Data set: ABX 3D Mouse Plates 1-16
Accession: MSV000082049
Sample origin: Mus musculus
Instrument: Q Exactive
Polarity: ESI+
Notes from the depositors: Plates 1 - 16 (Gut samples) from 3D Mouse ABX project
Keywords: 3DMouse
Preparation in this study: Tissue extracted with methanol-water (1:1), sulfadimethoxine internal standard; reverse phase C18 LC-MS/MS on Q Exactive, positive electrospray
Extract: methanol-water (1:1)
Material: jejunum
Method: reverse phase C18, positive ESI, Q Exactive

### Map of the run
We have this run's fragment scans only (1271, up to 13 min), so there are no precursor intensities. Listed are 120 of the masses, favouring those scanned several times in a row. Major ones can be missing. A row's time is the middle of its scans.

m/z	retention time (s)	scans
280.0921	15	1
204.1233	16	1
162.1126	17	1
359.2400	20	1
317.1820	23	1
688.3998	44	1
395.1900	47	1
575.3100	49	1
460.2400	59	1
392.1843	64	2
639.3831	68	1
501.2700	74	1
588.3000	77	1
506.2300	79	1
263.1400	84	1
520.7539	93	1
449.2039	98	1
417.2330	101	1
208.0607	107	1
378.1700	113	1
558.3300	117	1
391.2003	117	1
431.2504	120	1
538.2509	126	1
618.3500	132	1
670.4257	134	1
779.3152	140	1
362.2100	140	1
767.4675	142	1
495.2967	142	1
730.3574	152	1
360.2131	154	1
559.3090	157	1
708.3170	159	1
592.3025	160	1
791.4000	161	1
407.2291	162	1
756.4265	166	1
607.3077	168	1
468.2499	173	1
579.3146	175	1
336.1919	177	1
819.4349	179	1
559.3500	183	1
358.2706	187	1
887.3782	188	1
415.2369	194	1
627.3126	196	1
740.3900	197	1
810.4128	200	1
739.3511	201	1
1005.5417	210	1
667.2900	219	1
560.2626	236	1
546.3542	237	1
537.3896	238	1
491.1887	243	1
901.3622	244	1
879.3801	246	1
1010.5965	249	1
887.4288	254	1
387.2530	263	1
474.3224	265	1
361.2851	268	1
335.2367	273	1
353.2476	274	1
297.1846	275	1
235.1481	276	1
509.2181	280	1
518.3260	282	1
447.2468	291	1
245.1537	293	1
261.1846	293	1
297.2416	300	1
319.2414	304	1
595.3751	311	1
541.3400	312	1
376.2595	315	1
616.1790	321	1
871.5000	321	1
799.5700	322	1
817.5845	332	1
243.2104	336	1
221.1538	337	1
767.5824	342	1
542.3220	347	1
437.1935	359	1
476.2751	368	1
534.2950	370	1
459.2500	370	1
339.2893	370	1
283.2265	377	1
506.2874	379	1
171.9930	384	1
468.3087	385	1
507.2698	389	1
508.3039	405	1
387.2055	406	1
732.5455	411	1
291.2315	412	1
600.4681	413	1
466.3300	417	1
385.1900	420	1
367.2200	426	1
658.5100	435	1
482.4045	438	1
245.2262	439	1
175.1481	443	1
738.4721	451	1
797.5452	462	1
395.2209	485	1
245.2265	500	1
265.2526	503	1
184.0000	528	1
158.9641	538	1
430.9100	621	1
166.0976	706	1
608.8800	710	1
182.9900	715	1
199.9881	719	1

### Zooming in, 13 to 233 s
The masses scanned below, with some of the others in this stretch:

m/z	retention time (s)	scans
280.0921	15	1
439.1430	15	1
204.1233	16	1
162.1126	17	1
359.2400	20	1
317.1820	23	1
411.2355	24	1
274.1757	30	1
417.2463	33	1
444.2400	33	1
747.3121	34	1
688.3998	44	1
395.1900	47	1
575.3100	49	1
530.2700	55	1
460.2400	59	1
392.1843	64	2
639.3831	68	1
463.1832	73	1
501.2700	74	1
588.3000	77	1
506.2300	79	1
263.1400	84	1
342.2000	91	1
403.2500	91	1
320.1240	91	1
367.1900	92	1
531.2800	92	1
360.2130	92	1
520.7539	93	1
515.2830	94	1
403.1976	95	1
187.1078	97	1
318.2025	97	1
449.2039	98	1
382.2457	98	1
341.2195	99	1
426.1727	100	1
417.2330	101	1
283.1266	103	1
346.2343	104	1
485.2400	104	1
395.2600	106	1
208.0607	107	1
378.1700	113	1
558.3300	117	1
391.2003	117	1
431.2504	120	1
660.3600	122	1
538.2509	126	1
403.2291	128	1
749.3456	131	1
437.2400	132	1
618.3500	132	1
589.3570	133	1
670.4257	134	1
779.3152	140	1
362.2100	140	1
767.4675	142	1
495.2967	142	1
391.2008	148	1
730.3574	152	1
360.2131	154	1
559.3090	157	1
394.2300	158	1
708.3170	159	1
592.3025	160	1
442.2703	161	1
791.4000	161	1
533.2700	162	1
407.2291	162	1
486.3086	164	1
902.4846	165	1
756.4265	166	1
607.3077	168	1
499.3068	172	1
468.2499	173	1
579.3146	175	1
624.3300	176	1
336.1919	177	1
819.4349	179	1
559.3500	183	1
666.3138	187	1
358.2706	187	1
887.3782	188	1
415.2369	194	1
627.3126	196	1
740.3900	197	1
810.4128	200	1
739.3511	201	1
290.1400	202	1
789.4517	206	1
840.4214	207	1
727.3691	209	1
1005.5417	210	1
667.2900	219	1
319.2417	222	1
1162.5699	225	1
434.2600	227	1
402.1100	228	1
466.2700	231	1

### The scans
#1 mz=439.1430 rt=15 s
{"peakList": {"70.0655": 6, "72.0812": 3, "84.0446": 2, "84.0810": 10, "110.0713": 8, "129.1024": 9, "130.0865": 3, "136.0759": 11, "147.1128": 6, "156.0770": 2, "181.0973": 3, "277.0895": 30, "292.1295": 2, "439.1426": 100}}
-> Tentative composition C16H24N4NaO9+. This ion alone may not settle the call. (p = 0.67).
Peak assignments:
- 439.1426 = C16H24N4NaO9+ (precursor)
- 292.1295 = C14H18N3O4+ loss of C2H6NNaO5
- 277.0895 = C9H18NaO8+ loss of C7H6N4O
- 181.0973 = C9H13N2O2+
- 156.0770 = C6H10N3O2+
- 147.1128 = C6H15N2O2+
- 136.0759 = C8H10NO+
- 130.0865 = C6H12NO2+
- 110.0713 = C5H8N3+
- 84.0810 = C5H10N+
- 84.0446 = C4H6NO+
- 72.0812 = C4H10N+
- 70.0655 = C4H8N+

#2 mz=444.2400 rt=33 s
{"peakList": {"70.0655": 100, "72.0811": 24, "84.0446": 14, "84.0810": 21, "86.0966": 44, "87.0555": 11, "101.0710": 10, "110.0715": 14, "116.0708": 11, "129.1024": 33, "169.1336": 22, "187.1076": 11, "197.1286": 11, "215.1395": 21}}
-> By mass alone: 169.1336 C9H17N2O+, 116.0708 C5H10NO2+, 110.0715 C5H8N3+, 101.0710 C4H9N2O+, 87.0555 C3H7N2O+, 86.0966 C5H12N+, 84.0810 C5H10N+, 84.0446 C4H6NO+, 72.0811 C4H10N+, 70.0655 C4H8N+. Possible markers: 86.0966 (leucine or isoleucine immonium), 84.0810 (lysine or pipecolate immonium), 70.0655 (proline immonium). No formula scored well. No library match.

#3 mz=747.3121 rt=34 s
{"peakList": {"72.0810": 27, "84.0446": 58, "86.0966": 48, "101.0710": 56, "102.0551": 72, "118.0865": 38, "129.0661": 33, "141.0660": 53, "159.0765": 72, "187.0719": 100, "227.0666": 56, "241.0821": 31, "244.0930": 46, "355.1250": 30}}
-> Tentative composition C28H52N8NaO10S2+. This ion alone may not settle the call. (p = 0.69).
Peak assignments:
- 159.0765 = C6H11N2O3+
- 141.0660 = C6H9N2O2+
- 129.0661 = C5H9N2O2+
- 118.0865 = C5H12NO2+
- 102.0551 = C4H8NO2+
- 101.0710 = C4H9N2O+
- 86.0966 = C5H12N+
- 84.0446 = C4H6NO+
- 72.0810 = C4H10N+

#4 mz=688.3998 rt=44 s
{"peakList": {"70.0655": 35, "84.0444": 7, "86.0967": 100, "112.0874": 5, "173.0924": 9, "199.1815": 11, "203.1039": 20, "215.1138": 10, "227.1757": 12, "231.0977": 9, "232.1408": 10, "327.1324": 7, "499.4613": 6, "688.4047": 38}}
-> Likely formula C29H53N9O10 ([M+H]+, ion C29H54N9O10+). (p = 0.78).
Peak assignments:
- 688.4047 = C29H54N9O10+ (precursor)
- 327.1324 = C14H15N8O2+
- 232.1408 = C8H18N5O3+
- 231.0977 = C9H15N2O5+
- 227.1757 = C12H23N2O2+
- 215.1138 = C8H15N4O3+
- 203.1039 = C9H11N6+
- 199.1815 = C11H23N2O+
- 173.0924 = C7H13N2O3+
- 112.0874 = C5H10N3+
- 86.0967 = C5H12N+
- 84.0444 = C4H6NO+
- 70.0655 = C4H8N+

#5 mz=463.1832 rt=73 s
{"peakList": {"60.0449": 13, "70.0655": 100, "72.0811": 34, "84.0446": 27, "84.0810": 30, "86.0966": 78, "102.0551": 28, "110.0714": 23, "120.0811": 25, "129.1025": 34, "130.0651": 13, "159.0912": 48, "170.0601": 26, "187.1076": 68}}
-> Tentative composition C21H27N4O8+. This ion alone may not settle the call. (p = 0.74).
Peak assignments:
- 187.1076 = C8H15N2O3+
- 170.0601 = C11H8NO+
- 159.0912 = C10H11N2+
- 130.0651 = C9H8N+
- 120.0811 = C8H10N+
- 110.0714 = C5H8N3+
- 102.0551 = C4H8NO2+
- 86.0966 = C5H12N+
- 84.0810 = C5H10N+
- 84.0446 = C4H6NO+
- 72.0811 = C4H10N+
- 70.0655 = C4H8N+
- 60.0449 = C2H6NO+

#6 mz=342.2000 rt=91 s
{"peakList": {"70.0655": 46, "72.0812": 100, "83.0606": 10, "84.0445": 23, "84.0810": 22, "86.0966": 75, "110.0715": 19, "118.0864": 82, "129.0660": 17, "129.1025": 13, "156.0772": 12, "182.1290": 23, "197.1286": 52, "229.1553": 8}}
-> By mass alone: 129.0660 C5H9N2O2+, 118.0864 C5H12NO2+, 110.0715 C5H8N3+, 86.0966 C5H12N+, 84.0810 C5H10N+, 84.0445 C4H6NO+, 83.0606 C4H7N2+, 72.0812 C4H10N+, 70.0655 C4H8N+. Possible markers: 110.0715 (histidine immonium), 86.0966 (leucine or isoleucine immonium), 84.0810 (lysine or pipecolate immonium). No formula scored well. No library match.

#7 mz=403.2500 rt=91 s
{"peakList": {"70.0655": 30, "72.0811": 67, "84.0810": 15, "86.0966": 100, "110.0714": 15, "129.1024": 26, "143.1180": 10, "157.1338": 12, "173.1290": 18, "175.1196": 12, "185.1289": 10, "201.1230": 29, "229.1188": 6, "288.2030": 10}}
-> By mass alone: 173.1290 C8H17N2O2+, 157.1338 C8H17N2O+, 143.1180 C7H15N2O+, 110.0714 C5H8N3+, 86.0966 C5H12N+, 84.0810 C5H10N+, 72.0811 C4H10N+, 70.0655 C4H8N+. Possible markers: 86.0966 (leucine or isoleucine immonium), 84.0810 (lysine or pipecolate immonium), 70.0655 (proline immonium). No formula scored well. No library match.

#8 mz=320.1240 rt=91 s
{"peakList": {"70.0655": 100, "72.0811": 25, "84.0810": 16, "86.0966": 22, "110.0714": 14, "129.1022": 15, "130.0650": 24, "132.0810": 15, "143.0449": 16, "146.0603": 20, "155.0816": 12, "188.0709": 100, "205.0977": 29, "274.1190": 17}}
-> Likely aspartyltryptophan, NC(CC(=O)O)C(=O)NC(Cc1c[nH]c2ccccc12)C(=O)O or a close isomer (C15H17N3O5, [M+H]+). (p = 0.71).
Peak assignments:
- 274.1190 = C14H16N3O3+ loss of CH2O2
- 205.0977 = C11H13N2O2+ loss of C4H5NO3
- 188.0709 = C11H10NO2+ loss of C4H8N2O3
- 155.0816 = C7H11N2O2+ loss of C8H7NO3
- 146.0603 = C9H8NO+ loss of C6H10N2O4
- 143.0449 = C5H7N2O3+ loss of C10H11NO2
- 132.0810 = C9H10N+ loss of C6H8N2O5
- 130.0650 = C9H8N+ loss of C6H10N2O5
- 110.0714 = C5H8N3+
- 86.0966 = C5H12N+
- 84.0810 = C5H10N+
- 72.0811 = C4H10N+
- 70.0655 = C4H8N+

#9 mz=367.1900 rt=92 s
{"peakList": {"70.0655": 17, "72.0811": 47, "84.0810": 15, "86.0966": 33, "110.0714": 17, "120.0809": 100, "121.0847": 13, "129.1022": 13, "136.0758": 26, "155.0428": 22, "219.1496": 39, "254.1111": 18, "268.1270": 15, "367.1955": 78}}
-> By mass alone: 136.0758 C8H10NO+, 120.0809 C8H10N+, 110.0714 C5H8N3+, 86.0966 C5H12N+, 84.0810 C5H10N+, 72.0811 C4H10N+, 70.0655 C4H8N+. Possible markers: 136.0758 (tyrosine immonium), 120.0809 (phenylalanine immonium), 110.0714 (histidine immonium). No formula scored well. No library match.

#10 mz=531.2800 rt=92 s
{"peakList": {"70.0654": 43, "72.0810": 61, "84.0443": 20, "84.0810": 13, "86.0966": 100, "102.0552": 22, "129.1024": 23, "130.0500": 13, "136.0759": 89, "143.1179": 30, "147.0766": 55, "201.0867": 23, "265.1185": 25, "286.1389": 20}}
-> By mass alone: 147.0766 C5H11N2O3+, 143.1179 C7H15N2O+, 136.0759 C8H10NO+, 130.0500 C5H8NO3+, 102.0552 C4H8NO2+, 86.0966 C5H12N+, 84.0810 C5H10N+, 84.0443 C4H6NO+, 72.0810 C4H10N+, 70.0654 C4H8N+. Possible markers: 136.0759 (tyrosine immonium), 86.0966 (leucine or isoleucine immonium), 84.0443 (glutamate or glutamine fragment). No formula scored well. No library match.

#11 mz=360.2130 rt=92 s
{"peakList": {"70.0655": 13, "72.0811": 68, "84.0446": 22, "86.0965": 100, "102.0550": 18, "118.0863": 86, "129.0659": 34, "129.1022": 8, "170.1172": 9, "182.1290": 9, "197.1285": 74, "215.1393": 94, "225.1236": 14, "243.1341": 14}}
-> [M+H]+ of C16H29N3O6; a weak lead is Glu-Ile-Val, CCC(C)C(NC(=O)C(N)CCC(=O)O)C(=O)NC(C(=O)O)C(C)C or something close to it. (p = 0.52).
Peak assignments:
- 243.1341 = C11H19N2O4+ loss of C5H11NO2
- 225.1236 = C11H17N2O3+ loss of C5H13NO3
- 215.1393 = C10H19N2O3+ loss of C6H11NO3
- 197.1285 = C10H17N2O2+ loss of C6H13NO4
- 182.1290 = C9H16N3O+ loss of C7H14O5
- 170.1172 = C9H16NO2+ loss of C7H14N2O4
- 129.0659 = C5H9N2O2+
- 118.0863 = C5H12NO2+
- 102.0550 = C4H8NO2+
- 86.0965 = C5H12N+
- 84.0446 = C4H6NO+
- 72.0811 = C4H10N+
- 70.0655 = C4H8N+
Ranked candidates for C16H29N3O6 [M+H]+:
- Glu-Ile-Val, CCC(C)C(NC(=O)C(N)CCC(=O)O)C(=O)NC(C(=O)O)C(C)C (0.34)
- Glu-Leu-Val, CC(C)CC(NC(=O)C(N)CCC(=O)O)C(=O)NC(C(=O)O)C(C)C (0.09)
- not listed (0.57)

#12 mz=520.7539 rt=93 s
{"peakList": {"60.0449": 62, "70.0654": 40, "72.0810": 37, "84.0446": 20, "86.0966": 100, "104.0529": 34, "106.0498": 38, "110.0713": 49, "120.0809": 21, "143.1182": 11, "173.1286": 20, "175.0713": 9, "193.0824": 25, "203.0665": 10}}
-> By mass alone: 173.1286 C8H17N2O2+, 143.1182 C7H15N2O+, 120.0809 C8H10N+, 110.0713 C5H8N3+, 106.0498 C3H8NO3+, 86.0966 C5H12N+, 84.0446 C4H6NO+, 72.0810 C4H10N+, 70.0654 C4H8N+, 60.0449 C2H6NO+. Possible markers: 120.0809 (phenylalanine immonium), 110.0713 (histidine immonium), 86.0966 (leucine or isoleucine immonium). No formula scored well. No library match.

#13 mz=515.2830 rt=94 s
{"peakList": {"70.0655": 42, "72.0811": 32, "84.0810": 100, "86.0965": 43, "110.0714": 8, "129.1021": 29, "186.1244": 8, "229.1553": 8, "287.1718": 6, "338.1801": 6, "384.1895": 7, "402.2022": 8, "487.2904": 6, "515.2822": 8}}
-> Tentative composition C22H39N6O8+. This ion alone may not settle the call. (p = 0.54).
Peak assignments:
- 515.2822 = C22H39N6O8+ (precursor)
- 402.2022 = C21H28N3O5+
- 287.1718 = C12H23N4O4+
- 229.1553 = C11H21N2O3+
- 186.1244 = C8H16N3O2+
- 110.0714 = C5H8N3+
- 86.0965 = C5H12N+
- 84.0810 = C5H10N+
- 72.0811 = C4H10N+
- 70.0655 = C4H8N+

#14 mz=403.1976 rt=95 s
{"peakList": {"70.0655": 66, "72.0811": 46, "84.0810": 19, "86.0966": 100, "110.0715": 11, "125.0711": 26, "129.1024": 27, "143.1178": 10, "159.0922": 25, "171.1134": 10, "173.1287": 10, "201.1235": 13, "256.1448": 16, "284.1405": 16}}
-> Likely CC(O)C(NC(=O)C(Cc1c[nH]c2ccccc12)NC(=O)C1CCCN1)C(=O)O or a close isomer (C20H26N4O5, [M+H]+). (p = 0.74). Class: Carboxylic acids and derivatives.
Peak assignments:
- 284.1405 = C16H18N3O2+ loss of C4H9NO3
- 256.1448 = C15H18N3O+ loss of C5H9NO4
- 201.1235 = C9H17N2O3+
- 173.1287 = C8H17N2O2+
- 171.1134 = C8H15N2O2+
- 159.0922 = C10H11N2+
- 143.1178 = C7H15N2O+
- 125.0711 = C6H9N2O+
- 110.0715 = C5H8N3+
- 86.0966 = C5H12N+
- 84.0810 = C5H10N+
- 72.0811 = C4H10N+
- 70.0655 = C4H8N+

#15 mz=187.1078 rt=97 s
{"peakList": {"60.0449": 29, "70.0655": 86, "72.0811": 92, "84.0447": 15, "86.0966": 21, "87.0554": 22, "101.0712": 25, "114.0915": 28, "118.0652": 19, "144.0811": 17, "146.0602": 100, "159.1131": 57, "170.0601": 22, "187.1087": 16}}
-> Composition C8H15N2O3+; not identified further. (p = 0.98).
Peak assignments:
- 187.1087 = C8H15N2O3+ (precursor)
- 159.1131 = C7H15N2O2+ loss of CO
- 114.0915 = C6H12NO+ loss of C2H3NO2
- 101.0712 = C4H9N2O+ loss of C4H6O2
- 87.0554 = C3H7N2O+ loss of C5H8O2
- 86.0966 = C5H12N+ loss of C3H3NO3
- 84.0447 = C4H6NO+ loss of C4H9NO2
- 72.0811 = C4H10N+ loss of C4H5NO3
- 70.0655 = C4H8N+ loss of C4H7NO3
- 60.0449 = C2H6NO+ loss of C6H9NO2
Ranked candidates for C8H14N2O3 [M+H]+:
- 3-(hydroxymethyl)-6-propan-2-ylpiperazine-2,5-dione, CC(C)C1NC(=O)C(CO)NC1=O (0.26)
- not listed (0.74)

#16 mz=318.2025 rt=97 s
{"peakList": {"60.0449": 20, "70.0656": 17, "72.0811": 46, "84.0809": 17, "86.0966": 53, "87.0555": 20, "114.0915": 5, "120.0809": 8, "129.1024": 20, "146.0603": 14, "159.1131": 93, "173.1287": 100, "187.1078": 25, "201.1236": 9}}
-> Likely formula C14H27N3O5 ([M+H]+, ion C14H28N3O5+). (p = 0.98).
Peak assignments:
- 201.1236 = C9H17N2O3+ loss of C5H11NO2
- 187.1078 = C8H15N2O3+ loss of C6H13NO2
- 173.1287 = C8H17N2O2+ loss of C6H11NO3
- 159.1131 = C7H15N2O2+ loss of C7H13NO3
- 146.0603 = C9H8NO+
- 120.0809 = C8H10N+
- 114.0915 = C6H12NO+
- 87.0555 = C3H7N2O+
- 86.0966 = C5H12N+
- 84.0809 = C5H10N+
- 72.0811 = C4H10N+
- 70.0656 = C4H8N+
- 60.0449 = C2H6NO+
Ranked candidates for C14H27N3O5 [M+H]+:
- Ser-Val-Ile, CCC(C)C(NC(=O)C(NC(=O)C(N)CO)C(C)C)C(=O)O (0.20)
- Ser-Val-Leu, CC(C)CC(NC(=O)C(NC(=O)C(N)CO)C(C)C)C(=O)O (0.15)
- Ser-Leu-Val, CC(C)CC(NC(=O)C(N)CO)C(=O)NC(C(=O)O)C(C)C (0.07)
- not listed (0.58)

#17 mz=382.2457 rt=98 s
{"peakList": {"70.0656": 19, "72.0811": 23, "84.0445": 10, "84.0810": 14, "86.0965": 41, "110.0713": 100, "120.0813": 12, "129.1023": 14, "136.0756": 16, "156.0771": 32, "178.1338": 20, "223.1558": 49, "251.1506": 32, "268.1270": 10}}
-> [M+H]+ of C18H31N5O4; a weak lead is CCC(C)C(NC(=O)C(Cc1cnc[nH]1)NC(=O)C(N)CC(C)C)C(=O)O or something close to it. (p = 0.52).
Peak assignments:
- 251.1506 = C12H19N4O2+ loss of C6H13NO2
- 223.1558 = C11H19N4O+ loss of C7H13NO3
- 178.1338 = C10H16N3+
- 156.0771 = C6H10N3O2+
- 136.0756 = C8H10NO+
- 120.0813 = C8H10N+
- 110.0713 = C5H8N3+
- 86.0965 = C5H12N+
- 84.0810 = C5H10N+
- 84.0445 = C4H6NO+
- 72.0811 = C4H10N+
- 70.0656 = C4H8N+

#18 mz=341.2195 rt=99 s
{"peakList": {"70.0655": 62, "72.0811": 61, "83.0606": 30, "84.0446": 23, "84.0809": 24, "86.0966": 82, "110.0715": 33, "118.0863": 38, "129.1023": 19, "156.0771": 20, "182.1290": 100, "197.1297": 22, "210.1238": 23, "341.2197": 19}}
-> Tentative composition C16H29N4O4+. This ion alone may not settle the call. (p = 0.72).
Peak assignments:
- 341.2197 = C16H29N4O4+ (precursor)
- 210.1238 = C10H16N3O2+ loss of C6H13NO2
- 182.1290 = C9H16N3O+ loss of C7H13NO3
- 156.0771 = C6H10N3O2+ loss of C10H19NO2
- 118.0863 = C5H12NO2+
- 110.0715 = C5H8N3+
- 86.0966 = C5H12N+
- 84.0809 = C5H10N+
- 84.0446 = C4H6NO+
- 83.0606 = C4H7N2+
- 72.0811 = C4H10N+
- 70.0655 = C4H8N+

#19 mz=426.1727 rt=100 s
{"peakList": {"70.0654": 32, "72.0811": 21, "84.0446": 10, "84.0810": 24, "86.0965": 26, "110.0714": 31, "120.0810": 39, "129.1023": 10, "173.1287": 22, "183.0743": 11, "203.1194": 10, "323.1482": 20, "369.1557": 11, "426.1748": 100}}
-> Likely formula C19H25N5O5 ([M+Na]+, ion C19H25N5NaO5+). This scan alone may not settle the call. (p = 0.73).
Peak assignments:
- 426.1748 = C19H25N5NaO5+ (precursor)
- 369.1557 = C19H21N4O4+
- 323.1482 = C16H20N4NaO2+ loss of C3H5NO3
- 183.0743 = C6H12N2NaO3+
- 173.1287 = C8H17N2O2+
- 120.0810 = C8H10N+
- 110.0714 = C5H8N3+
- 86.0965 = C5H12N+
- 84.0810 = C5H10N+
- 84.0446 = C4H6NO+
- 72.0811 = C4H10N+
- 70.0654 = C4H8N+
Ranked candidates for C19H25N5O5 [M+Na]+:
- CC(N)C(=O)NC(C)C(=O)NC(Cc1c[nH]c2ccccc12)C(=O)NCC(=O)O (in silico) (0.15)
- not listed (0.85)

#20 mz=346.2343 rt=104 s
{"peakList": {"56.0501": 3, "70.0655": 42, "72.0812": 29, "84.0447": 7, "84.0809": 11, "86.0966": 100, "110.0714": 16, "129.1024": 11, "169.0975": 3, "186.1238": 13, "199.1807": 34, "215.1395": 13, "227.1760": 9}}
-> [M+H]+ of C16H31N3O5; a weak lead is Leu-Leu-Thr, CC(C)CC(N)C(=O)NC(CC(C)C)C(=O)NC(C(=O)O)C(C)O or something close to it. (p = 0.50). Class: Polypeptides.
Peak assignments:
- 227.1760 = C12H23N2O2+ loss of C4H9NO3
- 215.1395 = C10H19N2O3+ loss of C6H13NO2
- 199.1807 = C11H23N2O+ loss of C5H9NO4
- 186.1238 = C8H16N3O2+ loss of C8H16O3
- 110.0714 = C5H8N3+
- 86.0966 = C5H12N+
- 84.0809 = C5H10N+
- 84.0447 = C4H6NO+
- 72.0812 = C4H10N+
- 70.0655 = C4H8N+

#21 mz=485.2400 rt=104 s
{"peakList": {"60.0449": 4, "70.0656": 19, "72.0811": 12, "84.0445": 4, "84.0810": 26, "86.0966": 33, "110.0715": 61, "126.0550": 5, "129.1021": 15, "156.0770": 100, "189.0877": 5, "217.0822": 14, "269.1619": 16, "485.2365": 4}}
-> By mass alone: 156.0770 C6H10N3O2+, 110.0715 C5H8N3+, 86.0966 C5H12N+, 84.0810 C5H10N+, 72.0811 C4H10N+, 70.0656 C4H8N+. Possible markers: 110.0715 (histidine immonium), 86.0966 (leucine or isoleucine immonium), 84.0810 (lysine or pipecolate immonium). No formula scored well. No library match.

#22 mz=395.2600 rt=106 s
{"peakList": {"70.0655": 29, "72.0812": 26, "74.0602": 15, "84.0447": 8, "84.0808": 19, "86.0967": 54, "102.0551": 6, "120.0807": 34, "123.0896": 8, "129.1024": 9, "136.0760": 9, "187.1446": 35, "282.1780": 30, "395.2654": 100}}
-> By mass alone: 136.0760 C8H10NO+, 120.0807 C8H10N+, 102.0551 C4H8NO2+, 86.0967 C5H12N+, 84.0808 C5H10N+, 84.0447 C4H6NO+, 74.0602 C3H8NO+, 72.0812 C4H10N+, 70.0655 C4H8N+. Possible markers: 136.0760 (tyrosine immonium), 120.0807 (phenylalanine immonium), 86.0967 (leucine or isoleucine immonium). No formula scored well. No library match.

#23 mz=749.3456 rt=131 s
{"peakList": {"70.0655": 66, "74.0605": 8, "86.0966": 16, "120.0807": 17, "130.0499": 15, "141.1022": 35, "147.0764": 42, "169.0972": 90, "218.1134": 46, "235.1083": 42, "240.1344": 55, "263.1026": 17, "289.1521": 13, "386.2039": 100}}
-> Tentative composition C33H49N8O12+. (p = 0.89).
Peak assignments:
- 263.1026 = C13H15N2O4+
- 240.1344 = C11H18N3O3+
- 235.1083 = C12H15N2O3+
- 218.1134 = C8H16N3O4+
- 169.0972 = C8H13N2O2+
- 147.0764 = C5H11N2O3+
- 141.1022 = C7H13N2O+
- 130.0499 = C5H8NO3+
- 120.0807 = C8H10N+
- 86.0966 = C5H12N+
- 74.0605 = C3H8NO+
- 70.0655 = C4H8N+

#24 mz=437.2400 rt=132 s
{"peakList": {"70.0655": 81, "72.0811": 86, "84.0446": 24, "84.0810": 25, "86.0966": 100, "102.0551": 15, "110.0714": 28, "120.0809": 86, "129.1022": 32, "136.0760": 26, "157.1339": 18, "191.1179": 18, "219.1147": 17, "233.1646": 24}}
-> Likely formula C21H32N4O6 ([M+H]+, ion C21H33N4O6+). This scan alone may not settle the call. (p = 0.86).
Peak assignments:
- 233.1646 = C14H21N2O+
- 191.1179 = C11H15N2O+
- 157.1339 = C8H17N2O+
- 136.0760 = C8H10NO+
- 120.0809 = C8H10N+
- 110.0714 = C5H8N3+
- 102.0551 = C4H8NO2+
- 86.0966 = C5H12N+
- 84.0810 = C5H10N+
- 84.0446 = C4H6NO+
- 72.0811 = C4H10N+
- 70.0655 = C4H8N+
Ranked candidates for C21H32N4O6 [M+H]+:
- CC(C)CC(NC(=O)C(N)Cc1ccccc1)C(=O)NC(C)C(=O)NC(CO)C(=O)O (in silico) (0.11)
- CCC(C)C(NC(=O)C(N)Cc1ccccc1)C(=O)NC(C)C(=O)NC(CO)C(=O)O (in silico) (0.03)
- not listed (0.86)

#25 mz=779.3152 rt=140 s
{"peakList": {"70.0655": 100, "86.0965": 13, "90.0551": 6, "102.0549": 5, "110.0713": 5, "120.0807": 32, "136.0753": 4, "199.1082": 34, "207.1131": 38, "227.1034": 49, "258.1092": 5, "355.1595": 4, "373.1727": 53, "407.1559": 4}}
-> By mass alone: 120.0807 C8H10N+, 110.0713 C5H8N3+, 102.0549 C4H8NO2+, 90.0551 C3H8NO2+, 86.0965 C5H12N+, 70.0655 C4H8N+. Possible markers: 120.0807 (phenylalanine immonium), 70.0655 (proline immonium). No formula scored well. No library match.

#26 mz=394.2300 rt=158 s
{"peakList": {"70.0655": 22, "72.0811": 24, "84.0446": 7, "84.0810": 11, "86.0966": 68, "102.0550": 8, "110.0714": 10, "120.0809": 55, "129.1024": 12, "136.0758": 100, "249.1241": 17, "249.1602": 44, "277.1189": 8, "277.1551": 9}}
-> By mass alone: 136.0758 C8H10NO+, 120.0809 C8H10N+, 110.0714 C5H8N3+, 102.0550 C4H8NO2+, 86.0966 C5H12N+, 84.0810 C5H10N+, 84.0446 C4H6NO+, 72.0811 C4H10N+, 70.0655 C4H8N+. Possible markers: 136.0758 (tyrosine immonium), 120.0809 (phenylalanine immonium), 86.0966 (leucine or isoleucine immonium). Tentative formulas, best first: C15H32N5O7+, score 0.35. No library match.

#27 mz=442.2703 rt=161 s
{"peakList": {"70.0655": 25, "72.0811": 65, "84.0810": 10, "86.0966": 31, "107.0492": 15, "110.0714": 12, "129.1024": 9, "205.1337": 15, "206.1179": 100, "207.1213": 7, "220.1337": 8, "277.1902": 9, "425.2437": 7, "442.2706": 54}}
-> Likely formula C25H35N3O4 ([M+H]+, ion C25H36N3O4+). (p = 0.85).
Peak assignments:
- 442.2706 = C25H36N3O4+ (precursor)
- 425.2437 = C25H33N2O4+ loss of NH3
- 277.1902 = C16H25N2O2+ loss of C9H11NO2
- 220.1337 = C13H18NO2+
- 206.1179 = C12H16NO2+
- 205.1337 = C12H17N2O+
- 110.0714 = C5H8N3+
- 107.0492 = C7H7O+
- 86.0966 = C5H12N+
- 84.0810 = C5H10N+
- 72.0811 = C4H10N+
- 70.0655 = C4H8N+
Ranked candidates for C25H35N3O4 [M+H]+:
- NCCCCN(CCCNC(=O)CCc1ccc(O)cc1)C(=O)CCc1ccc(O)cc1 (in silico) (0.09)
- O=C(CCc1ccc(O)cc1)NCCCCNCCCNC(=O)CCc1ccc(O)cc1 (in silico) (0.05)
- not listed (0.86)

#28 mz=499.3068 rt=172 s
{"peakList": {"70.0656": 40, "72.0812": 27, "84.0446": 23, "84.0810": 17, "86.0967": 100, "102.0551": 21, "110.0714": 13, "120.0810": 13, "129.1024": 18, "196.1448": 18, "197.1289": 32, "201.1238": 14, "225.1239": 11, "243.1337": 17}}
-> By mass alone: 120.0810 C8H10N+, 110.0714 C5H8N3+, 102.0551 C4H8NO2+, 86.0967 C5H12N+, 84.0810 C5H10N+, 84.0446 C4H6NO+, 72.0812 C4H10N+, 70.0656 C4H8N+. Possible markers: 86.0967 (leucine or isoleucine immonium), 84.0810 (lysine or pipecolate immonium), 84.0446 (glutamate or glutamine fragment). No formula scored well. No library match.

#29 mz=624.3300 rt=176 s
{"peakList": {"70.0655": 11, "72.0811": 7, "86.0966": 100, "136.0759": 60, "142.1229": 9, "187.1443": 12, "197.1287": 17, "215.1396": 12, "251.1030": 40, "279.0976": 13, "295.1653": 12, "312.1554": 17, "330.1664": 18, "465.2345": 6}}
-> By mass alone: 142.1229 C8H16NO+, 136.0759 C8H10NO+, 86.0966 C5H12N+, 72.0811 C4H10N+, 70.0655 C4H8N+. Possible markers: 136.0759 (tyrosine immonium), 86.0966 (leucine or isoleucine immonium). No formula scored well. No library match.

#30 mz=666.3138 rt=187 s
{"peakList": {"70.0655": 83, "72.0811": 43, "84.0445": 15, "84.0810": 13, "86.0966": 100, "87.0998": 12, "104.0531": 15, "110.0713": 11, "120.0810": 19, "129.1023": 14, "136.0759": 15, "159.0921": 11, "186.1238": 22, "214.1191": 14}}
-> By mass alone: 159.0921 C10H11N2+, 136.0759 C8H10NO+, 120.0810 C8H10N+, 110.0713 C5H8N3+, 86.0966 C5H12N+, 84.0810 C5H10N+, 84.0445 C4H6NO+, 72.0811 C4H10N+, 70.0655 C4H8N+. Possible markers: 136.0759 (tyrosine immonium), 120.0810 (phenylalanine immonium), 86.0966 (leucine or isoleucine immonium). Tentative formulas, best first: C34H44N5O9+, score 0.09. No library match.

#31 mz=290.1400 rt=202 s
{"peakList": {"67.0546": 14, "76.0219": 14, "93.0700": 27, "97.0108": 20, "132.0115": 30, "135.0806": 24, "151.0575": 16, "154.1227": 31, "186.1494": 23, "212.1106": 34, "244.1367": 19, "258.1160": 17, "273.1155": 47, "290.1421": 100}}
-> By mass alone: 154.1227 C9H16NO+, 135.0806 C9H11O+, 93.0700 C7H9+, 67.0546 C5H7+. No formula scored well. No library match.

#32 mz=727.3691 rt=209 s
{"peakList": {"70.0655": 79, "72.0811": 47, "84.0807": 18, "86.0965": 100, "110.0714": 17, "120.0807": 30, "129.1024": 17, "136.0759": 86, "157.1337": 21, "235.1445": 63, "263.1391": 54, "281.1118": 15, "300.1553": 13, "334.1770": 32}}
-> By mass alone: 157.1337 C8H17N2O+, 136.0759 C8H10NO+, 120.0807 C8H10N+, 110.0714 C5H8N3+, 86.0965 C5H12N+, 84.0807 C5H10N+, 72.0811 C4H10N+, 70.0655 C4H8N+. Possible markers: 136.0759 (tyrosine immonium), 120.0807 (phenylalanine immonium), 110.0714 (histidine immonium). No formula scored well. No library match.

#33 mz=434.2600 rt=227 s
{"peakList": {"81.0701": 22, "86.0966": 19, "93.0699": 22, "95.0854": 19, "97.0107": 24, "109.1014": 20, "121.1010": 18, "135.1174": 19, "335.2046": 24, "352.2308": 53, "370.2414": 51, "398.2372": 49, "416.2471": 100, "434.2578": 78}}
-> By mass alone: 135.1174 C10H15+, 121.1010 C9H13+, 109.1014 C8H13+, 95.0854 C7H11+, 93.0699 C7H9+, 86.0966 C5H12N+, 81.0701 C6H9+. Possible markers: 86.0966 (leucine or isoleucine immonium). No formula scored well. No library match.

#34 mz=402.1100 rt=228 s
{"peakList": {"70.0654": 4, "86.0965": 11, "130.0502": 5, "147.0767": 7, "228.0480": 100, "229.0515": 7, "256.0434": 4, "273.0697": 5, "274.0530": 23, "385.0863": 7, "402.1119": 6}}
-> By mass alone: 147.0767 C5H11N2O3+, 86.0965 C5H12N+. Tentative formulas, best first: C17H21N3NaO5S+, score 0.30. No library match.

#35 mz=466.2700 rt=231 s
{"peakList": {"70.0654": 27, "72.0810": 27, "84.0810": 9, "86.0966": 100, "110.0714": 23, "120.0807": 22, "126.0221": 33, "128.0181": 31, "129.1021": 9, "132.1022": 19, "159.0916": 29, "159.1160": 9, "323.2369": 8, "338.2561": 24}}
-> By mass alone: 159.0916 C10H11N2+, 132.1022 C6H14NO2+, 120.0807 C8H10N+, 110.0714 C5H8N3+, 86.0966 C5H12N+, 84.0810 C5H10N+, 72.0810 C4H10N+, 70.0654 C4H8N+. Possible markers: 159.0916 (tryptophan immonium), 120.0807 (phenylalanine immonium), 110.0714 (histidine immonium). No formula scored well. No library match.

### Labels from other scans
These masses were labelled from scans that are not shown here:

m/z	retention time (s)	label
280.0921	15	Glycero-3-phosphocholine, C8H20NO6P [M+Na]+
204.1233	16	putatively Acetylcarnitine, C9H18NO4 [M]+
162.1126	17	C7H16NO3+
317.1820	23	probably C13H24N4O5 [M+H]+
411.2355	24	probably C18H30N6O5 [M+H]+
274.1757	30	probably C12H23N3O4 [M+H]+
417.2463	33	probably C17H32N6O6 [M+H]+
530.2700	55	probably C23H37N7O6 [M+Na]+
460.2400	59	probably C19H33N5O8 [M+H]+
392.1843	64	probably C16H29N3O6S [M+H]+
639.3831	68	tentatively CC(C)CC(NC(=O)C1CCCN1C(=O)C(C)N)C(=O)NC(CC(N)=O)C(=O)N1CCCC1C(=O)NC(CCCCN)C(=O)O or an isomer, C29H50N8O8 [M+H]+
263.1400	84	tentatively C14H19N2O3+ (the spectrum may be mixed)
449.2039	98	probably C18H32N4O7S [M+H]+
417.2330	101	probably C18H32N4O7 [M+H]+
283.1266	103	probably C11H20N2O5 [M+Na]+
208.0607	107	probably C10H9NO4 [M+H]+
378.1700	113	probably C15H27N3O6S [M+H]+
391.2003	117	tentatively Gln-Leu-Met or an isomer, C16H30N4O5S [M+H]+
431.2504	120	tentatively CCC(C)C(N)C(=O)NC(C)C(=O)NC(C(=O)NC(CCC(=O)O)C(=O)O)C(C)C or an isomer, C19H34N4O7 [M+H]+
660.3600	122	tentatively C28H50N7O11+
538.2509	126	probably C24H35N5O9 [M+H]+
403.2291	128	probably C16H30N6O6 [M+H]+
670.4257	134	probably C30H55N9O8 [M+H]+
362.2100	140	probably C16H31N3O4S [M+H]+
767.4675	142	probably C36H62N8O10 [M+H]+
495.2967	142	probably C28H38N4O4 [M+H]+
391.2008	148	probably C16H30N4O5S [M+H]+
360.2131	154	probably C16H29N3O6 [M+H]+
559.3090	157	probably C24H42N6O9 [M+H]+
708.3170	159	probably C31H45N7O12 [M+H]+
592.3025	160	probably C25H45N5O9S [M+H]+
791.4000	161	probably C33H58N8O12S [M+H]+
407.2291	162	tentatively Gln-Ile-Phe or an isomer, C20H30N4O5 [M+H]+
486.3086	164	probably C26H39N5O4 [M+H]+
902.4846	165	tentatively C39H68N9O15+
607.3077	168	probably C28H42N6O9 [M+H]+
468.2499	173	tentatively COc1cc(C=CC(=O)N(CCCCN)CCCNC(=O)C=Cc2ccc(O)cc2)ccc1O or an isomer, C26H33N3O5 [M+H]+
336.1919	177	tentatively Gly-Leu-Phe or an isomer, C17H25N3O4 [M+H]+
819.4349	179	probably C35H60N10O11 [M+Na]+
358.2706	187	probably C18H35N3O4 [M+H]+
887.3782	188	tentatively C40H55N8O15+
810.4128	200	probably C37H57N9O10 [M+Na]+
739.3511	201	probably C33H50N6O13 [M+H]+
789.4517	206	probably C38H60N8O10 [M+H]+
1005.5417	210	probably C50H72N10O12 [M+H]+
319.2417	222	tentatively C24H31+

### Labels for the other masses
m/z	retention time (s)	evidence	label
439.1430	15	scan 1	tentatively C16H24N4NaO9+
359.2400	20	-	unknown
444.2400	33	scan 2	unknown
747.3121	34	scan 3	tentatively C28H52N8NaO10S2+
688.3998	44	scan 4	probably C29H53N9O10 [M+H]+
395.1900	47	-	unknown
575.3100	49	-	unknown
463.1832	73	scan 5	tentatively C21H27N4O8+
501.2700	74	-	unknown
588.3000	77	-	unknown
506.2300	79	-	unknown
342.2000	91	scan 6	unknown
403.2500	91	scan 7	unknown
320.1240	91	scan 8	likely aspartyltryptophan or an isomer, C15H17N3O5 [M+H]+
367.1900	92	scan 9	unknown
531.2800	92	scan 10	unknown
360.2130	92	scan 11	tentatively Glu-Ile-Val or an isomer, C16H29N3O6 [M+H]+
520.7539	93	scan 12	unknown
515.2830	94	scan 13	tentatively C22H39N6O8+
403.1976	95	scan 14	likely CC(O)C(NC(=O)C(Cc1c[nH]c2ccccc12)NC(=O)C1CCCN1)C(=O)O or an isomer, C20H26N4O5 [M+H]+
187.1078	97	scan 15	C8H15N2O3+
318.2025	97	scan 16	probably C14H27N3O5 [M+H]+
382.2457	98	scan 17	tentatively CCC(C)C(NC(=O)C(Cc1cnc[nH]1)NC(=O)C(N)CC(C)C)C(=O)O or an isomer, C18H31N5O4 [M+H]+
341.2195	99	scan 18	tentatively C16H29N4O4+
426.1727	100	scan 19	probably C19H25N5O5 [M+Na]+
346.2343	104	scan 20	tentatively Leu-Leu-Thr or an isomer, C16H31N3O5 [M+H]+
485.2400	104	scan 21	unknown
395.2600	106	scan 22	unknown
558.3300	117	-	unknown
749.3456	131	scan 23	tentatively C33H49N8O12+
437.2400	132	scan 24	probably C21H32N4O6 [M+H]+
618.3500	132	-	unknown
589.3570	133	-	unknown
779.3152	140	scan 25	unknown
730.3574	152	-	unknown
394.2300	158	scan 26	unknown
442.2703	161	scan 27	probably C25H35N3O4 [M+H]+
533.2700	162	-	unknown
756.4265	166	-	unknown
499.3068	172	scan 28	unknown
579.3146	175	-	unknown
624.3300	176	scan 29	unknown
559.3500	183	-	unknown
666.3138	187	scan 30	unknown
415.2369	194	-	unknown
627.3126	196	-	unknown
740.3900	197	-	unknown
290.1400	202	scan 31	unknown
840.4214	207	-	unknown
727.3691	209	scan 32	unknown
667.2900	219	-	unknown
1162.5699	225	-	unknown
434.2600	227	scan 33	unknown
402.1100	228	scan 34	unknown
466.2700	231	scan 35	unknown